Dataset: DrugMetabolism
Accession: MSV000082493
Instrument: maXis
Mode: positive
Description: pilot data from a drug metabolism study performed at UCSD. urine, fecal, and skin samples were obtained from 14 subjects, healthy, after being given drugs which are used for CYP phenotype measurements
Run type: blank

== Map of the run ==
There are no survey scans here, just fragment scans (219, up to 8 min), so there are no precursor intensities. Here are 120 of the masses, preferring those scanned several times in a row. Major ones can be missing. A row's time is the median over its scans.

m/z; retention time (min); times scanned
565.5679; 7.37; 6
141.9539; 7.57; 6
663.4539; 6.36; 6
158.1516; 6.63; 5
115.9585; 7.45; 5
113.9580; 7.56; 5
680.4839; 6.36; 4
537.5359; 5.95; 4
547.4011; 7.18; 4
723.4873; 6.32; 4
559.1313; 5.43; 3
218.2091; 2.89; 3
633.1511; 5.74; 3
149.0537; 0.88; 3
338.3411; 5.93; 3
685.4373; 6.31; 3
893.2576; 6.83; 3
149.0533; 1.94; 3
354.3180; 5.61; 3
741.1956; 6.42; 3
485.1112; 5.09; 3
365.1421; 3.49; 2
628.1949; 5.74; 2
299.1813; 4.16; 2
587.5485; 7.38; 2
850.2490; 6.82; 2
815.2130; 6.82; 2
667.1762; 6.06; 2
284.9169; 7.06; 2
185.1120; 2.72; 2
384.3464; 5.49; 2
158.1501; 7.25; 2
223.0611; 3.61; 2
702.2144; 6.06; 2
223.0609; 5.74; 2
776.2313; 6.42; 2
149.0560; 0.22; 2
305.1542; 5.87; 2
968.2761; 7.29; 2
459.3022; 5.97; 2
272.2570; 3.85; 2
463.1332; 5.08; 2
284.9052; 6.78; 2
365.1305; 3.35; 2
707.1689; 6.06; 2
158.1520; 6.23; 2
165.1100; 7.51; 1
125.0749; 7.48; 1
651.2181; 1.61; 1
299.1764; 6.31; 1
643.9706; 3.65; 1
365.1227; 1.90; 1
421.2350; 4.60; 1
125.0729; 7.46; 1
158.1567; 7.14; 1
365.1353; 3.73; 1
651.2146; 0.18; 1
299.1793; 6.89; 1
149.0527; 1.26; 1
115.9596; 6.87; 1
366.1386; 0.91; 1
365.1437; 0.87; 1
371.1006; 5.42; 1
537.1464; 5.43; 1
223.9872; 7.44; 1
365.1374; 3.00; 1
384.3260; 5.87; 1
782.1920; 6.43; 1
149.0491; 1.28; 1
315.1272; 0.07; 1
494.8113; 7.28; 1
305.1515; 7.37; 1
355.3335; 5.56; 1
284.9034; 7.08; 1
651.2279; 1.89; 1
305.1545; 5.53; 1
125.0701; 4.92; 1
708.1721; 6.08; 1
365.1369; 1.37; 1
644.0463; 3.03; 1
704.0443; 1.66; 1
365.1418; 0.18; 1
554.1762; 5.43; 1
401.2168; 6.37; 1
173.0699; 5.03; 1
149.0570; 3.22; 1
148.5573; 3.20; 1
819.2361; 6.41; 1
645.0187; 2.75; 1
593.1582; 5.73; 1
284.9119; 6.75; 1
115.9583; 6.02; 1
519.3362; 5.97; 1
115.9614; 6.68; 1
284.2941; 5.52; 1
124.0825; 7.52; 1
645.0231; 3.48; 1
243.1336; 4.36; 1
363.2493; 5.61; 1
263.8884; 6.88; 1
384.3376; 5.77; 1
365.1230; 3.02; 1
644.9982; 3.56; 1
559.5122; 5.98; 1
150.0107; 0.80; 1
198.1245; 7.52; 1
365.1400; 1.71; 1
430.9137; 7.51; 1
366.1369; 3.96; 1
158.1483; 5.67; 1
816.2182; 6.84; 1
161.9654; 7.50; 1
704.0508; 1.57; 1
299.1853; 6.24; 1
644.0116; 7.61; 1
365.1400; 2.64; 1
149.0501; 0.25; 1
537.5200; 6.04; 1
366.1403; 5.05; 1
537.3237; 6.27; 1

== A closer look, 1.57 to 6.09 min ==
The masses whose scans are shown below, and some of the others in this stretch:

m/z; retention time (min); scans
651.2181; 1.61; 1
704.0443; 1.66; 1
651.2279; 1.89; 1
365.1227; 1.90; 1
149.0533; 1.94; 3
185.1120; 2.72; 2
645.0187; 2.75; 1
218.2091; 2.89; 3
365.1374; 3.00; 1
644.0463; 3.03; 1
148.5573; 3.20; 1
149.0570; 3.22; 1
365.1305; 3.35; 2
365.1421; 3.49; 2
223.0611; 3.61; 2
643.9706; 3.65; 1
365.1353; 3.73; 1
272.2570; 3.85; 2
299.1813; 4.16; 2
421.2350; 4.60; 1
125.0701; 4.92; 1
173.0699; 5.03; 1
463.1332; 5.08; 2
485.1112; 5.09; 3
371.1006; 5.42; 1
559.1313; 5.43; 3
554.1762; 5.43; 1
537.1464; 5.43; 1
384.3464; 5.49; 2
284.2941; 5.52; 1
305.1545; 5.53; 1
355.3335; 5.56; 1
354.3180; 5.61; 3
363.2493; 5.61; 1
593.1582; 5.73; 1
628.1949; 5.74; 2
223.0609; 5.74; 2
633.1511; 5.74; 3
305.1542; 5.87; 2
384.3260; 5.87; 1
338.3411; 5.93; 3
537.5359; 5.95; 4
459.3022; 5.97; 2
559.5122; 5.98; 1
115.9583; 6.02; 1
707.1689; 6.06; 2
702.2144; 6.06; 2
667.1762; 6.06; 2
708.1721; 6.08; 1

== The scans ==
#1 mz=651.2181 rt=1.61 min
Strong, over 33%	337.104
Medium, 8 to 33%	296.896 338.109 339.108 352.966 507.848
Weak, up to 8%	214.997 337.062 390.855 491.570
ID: Ion formula probably C36H36NaO10+. Confidence 0.83.

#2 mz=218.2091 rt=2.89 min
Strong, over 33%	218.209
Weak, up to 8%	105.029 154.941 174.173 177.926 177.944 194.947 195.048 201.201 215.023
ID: Ion formula probably C12H28NO2+. A better scan would help confirm this.

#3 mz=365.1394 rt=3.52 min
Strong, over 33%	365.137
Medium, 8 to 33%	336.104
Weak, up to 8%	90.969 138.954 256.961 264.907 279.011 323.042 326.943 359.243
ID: The ion is C20H22NaO5+. This ion alone may not settle the call.

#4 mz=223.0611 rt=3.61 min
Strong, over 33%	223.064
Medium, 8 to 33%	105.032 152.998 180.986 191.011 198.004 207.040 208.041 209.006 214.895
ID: Likely siloxane background ion. A better scan would help confirm this. Confidence 0.90.

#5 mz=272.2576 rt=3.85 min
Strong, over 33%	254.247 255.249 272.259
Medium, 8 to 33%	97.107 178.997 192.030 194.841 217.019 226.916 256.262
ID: Precursor loses H2O to 254.247. The ion is C16H34NO2+. A better scan would help confirm this. Confidence 0.90.
Candidates for C16H33NO2 [M+H]+, with the chance of each:
3-dehydrohexadecasphinganine, CCCCCCCCCCCCCC(=O)C(N)CO, p=0.11
not listed, p=0.89

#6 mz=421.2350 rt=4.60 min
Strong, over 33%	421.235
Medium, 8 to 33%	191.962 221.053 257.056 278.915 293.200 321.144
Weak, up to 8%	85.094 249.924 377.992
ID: [M+Na]+ of C18H39O7P; best candidate, uncertain: Tri(butoxyethyl)phosphate, CCCCOCCOP(=O)(OCCOCCCC)OCCOCCCC.

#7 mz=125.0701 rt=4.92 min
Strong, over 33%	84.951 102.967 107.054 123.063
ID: Ion formula probably C6H9N2O+.

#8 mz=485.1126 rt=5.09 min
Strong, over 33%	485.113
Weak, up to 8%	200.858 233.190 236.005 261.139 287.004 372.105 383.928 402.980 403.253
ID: The ion is C23H21F3N2NaO3S+. This ion alone may not settle the call.

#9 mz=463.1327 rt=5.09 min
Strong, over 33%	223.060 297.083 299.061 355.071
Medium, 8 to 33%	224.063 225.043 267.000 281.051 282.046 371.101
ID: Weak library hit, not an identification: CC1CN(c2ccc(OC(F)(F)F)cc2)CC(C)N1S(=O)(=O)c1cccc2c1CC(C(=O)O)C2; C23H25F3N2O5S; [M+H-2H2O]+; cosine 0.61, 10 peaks.

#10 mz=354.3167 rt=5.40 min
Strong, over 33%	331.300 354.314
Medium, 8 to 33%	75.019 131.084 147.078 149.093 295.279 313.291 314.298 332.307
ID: Unassigned.

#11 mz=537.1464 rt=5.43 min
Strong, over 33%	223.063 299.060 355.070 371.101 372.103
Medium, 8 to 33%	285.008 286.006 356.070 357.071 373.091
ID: Likely siloxane background ion. Confidence 0.95.

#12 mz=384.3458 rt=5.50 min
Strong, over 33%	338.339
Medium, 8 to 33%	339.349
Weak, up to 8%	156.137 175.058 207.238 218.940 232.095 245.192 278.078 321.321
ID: Precursor loses CH2O2 to 338.339. Ion C23H46NO3+, likely [M+H]+ of C23H45NO3; structure open. A better scan would help confirm this. Confidence 0.74.

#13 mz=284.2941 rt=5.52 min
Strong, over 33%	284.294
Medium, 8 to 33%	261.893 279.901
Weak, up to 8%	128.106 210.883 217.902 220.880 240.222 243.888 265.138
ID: Ion formula probably C18H38NO+. A better scan would help confirm this.

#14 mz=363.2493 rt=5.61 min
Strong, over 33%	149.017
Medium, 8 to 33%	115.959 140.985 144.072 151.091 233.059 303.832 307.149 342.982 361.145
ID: Ion formula probably C22H35O4+. A better scan would help confirm this. Some main peaks are unassigned, so the spectrum may be mixed.

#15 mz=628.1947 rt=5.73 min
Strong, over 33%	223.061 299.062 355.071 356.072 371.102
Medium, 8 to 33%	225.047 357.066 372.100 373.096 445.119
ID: Likely siloxane background ion. Confidence 0.95.

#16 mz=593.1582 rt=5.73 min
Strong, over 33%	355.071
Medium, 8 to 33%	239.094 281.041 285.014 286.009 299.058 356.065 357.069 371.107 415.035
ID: Likely siloxane background ion. A better scan would help confirm this. Confidence 0.93.

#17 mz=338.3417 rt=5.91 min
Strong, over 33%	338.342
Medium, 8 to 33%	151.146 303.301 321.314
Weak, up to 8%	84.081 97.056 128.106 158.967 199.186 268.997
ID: Precursor loses NH3 to 321.314, H2O + NH3 to 303.301. Ion formula probably C22H44NO+.

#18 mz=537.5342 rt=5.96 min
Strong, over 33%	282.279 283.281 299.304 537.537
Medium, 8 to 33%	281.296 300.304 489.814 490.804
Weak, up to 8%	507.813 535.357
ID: Tentatively N-[2-(hexadecanoylamino)ethyl]hexadecanamide, CCCCCCCCCCCCCCCC(=O)NCCNC(=O)CCCCCCCCCCCCCCC or a related isomer (C34H68N2O2, [M+H]+). Confidence 0.62. Likely class: Fatty Acyls. A better scan would help confirm this.

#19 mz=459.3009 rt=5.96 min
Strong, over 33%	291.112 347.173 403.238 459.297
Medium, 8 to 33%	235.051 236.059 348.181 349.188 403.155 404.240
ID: Precursor loses C4H8 to 403.238. [M+H]+ of C28H43O3P; best candidate, uncertain: bis(2,4-ditert-butylphenyl) hydrogen phosphite, CC(C)(C)c1ccc(OP(O)Oc2ccc(C(C)(C)C)cc2C(C)(C)C)c(C(C)(C)C)c1. Confidence 0.50. Likely class: Benzene and substituted derivatives.
Candidates for C28H43O3P [M+H]+, with the chance of each:
bis(2,4-ditert-butylphenyl) hydrogen phosphite, CC(C)(C)c1ccc(OP(O)Oc2ccc(C(C)(C)C)cc2C(C)(C)C)c(C(C)(C)C)c1, p=0.50
bis(2,6-ditert-butylphenyl) hydrogen phosphite, CC(C)(C)c1cccc(C(C)(C)C)c1OP(O)Oc1c(C(C)(C)C)cccc1C(C)(C)C, p=0.03
not listed, p=0.47

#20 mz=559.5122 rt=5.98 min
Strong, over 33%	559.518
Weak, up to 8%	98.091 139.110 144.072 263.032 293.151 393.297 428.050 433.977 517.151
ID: Ion formula probably C34H68N2NaO2+. This ion alone may not settle the call.

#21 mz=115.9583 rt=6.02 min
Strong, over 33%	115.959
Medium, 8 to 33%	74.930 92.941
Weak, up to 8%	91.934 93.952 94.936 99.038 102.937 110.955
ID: Likely inorganic or metal-containing ion. Confidence 0.80.

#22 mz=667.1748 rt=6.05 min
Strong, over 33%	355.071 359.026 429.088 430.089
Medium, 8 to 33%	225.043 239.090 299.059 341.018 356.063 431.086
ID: Likely siloxane background ion. Confidence 0.95.

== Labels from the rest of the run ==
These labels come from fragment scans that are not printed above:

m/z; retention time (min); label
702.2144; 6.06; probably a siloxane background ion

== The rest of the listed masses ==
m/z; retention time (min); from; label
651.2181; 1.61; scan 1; tentatively C36H36NaO10+
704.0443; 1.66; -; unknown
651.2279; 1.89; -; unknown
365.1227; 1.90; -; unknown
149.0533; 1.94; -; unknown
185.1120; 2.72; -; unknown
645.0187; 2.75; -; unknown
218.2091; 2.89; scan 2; tentatively C12H28NO2+
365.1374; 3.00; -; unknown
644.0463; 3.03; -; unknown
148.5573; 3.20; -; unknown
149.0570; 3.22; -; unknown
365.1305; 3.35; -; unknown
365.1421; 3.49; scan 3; probably C20H22NaO5+
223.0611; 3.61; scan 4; probably a siloxane background ion
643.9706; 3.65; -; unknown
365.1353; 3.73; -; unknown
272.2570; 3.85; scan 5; probably C16H34NO2+
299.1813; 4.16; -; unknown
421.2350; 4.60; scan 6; tentatively Tri(butoxyethyl)phosphate, C18H39O7P [M+Na]+, usually a lab contaminant
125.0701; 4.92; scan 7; tentatively C6H9N2O+
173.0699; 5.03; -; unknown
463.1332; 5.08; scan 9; unknown
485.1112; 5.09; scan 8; probably C23H21F3N2NaO3S+
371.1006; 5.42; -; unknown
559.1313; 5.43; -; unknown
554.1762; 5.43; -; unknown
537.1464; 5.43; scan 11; probably a siloxane background ion
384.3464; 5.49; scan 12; probably C23H45NO3 [M+H]+
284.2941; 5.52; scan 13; tentatively C18H38NO+
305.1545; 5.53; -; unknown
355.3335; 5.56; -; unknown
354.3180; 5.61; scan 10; unknown
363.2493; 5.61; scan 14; tentatively C22H35O4+ (the spectrum may be mixed)
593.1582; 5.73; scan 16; probably a siloxane background ion
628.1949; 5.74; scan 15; probably a siloxane background ion
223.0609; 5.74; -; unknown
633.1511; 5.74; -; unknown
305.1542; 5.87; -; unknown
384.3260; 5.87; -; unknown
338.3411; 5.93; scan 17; tentatively C22H44NO+
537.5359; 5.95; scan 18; tentatively N-[2-(hexadecanoylamino)ethyl]hexadecanamide or an isomer, C34H68N2O2 [M+H]+, usually a lab contaminant
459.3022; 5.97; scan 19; tentatively bis(2,4-ditert-butylphenyl) hydrogen phosphite, C28H43O3P [M+H]+, usually a lab contaminant
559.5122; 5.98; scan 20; tentatively C34H68N2NaO2+
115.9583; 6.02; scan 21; probably an inorganic or metal-containing ion
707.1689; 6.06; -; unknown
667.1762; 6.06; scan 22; probably a siloxane background ion
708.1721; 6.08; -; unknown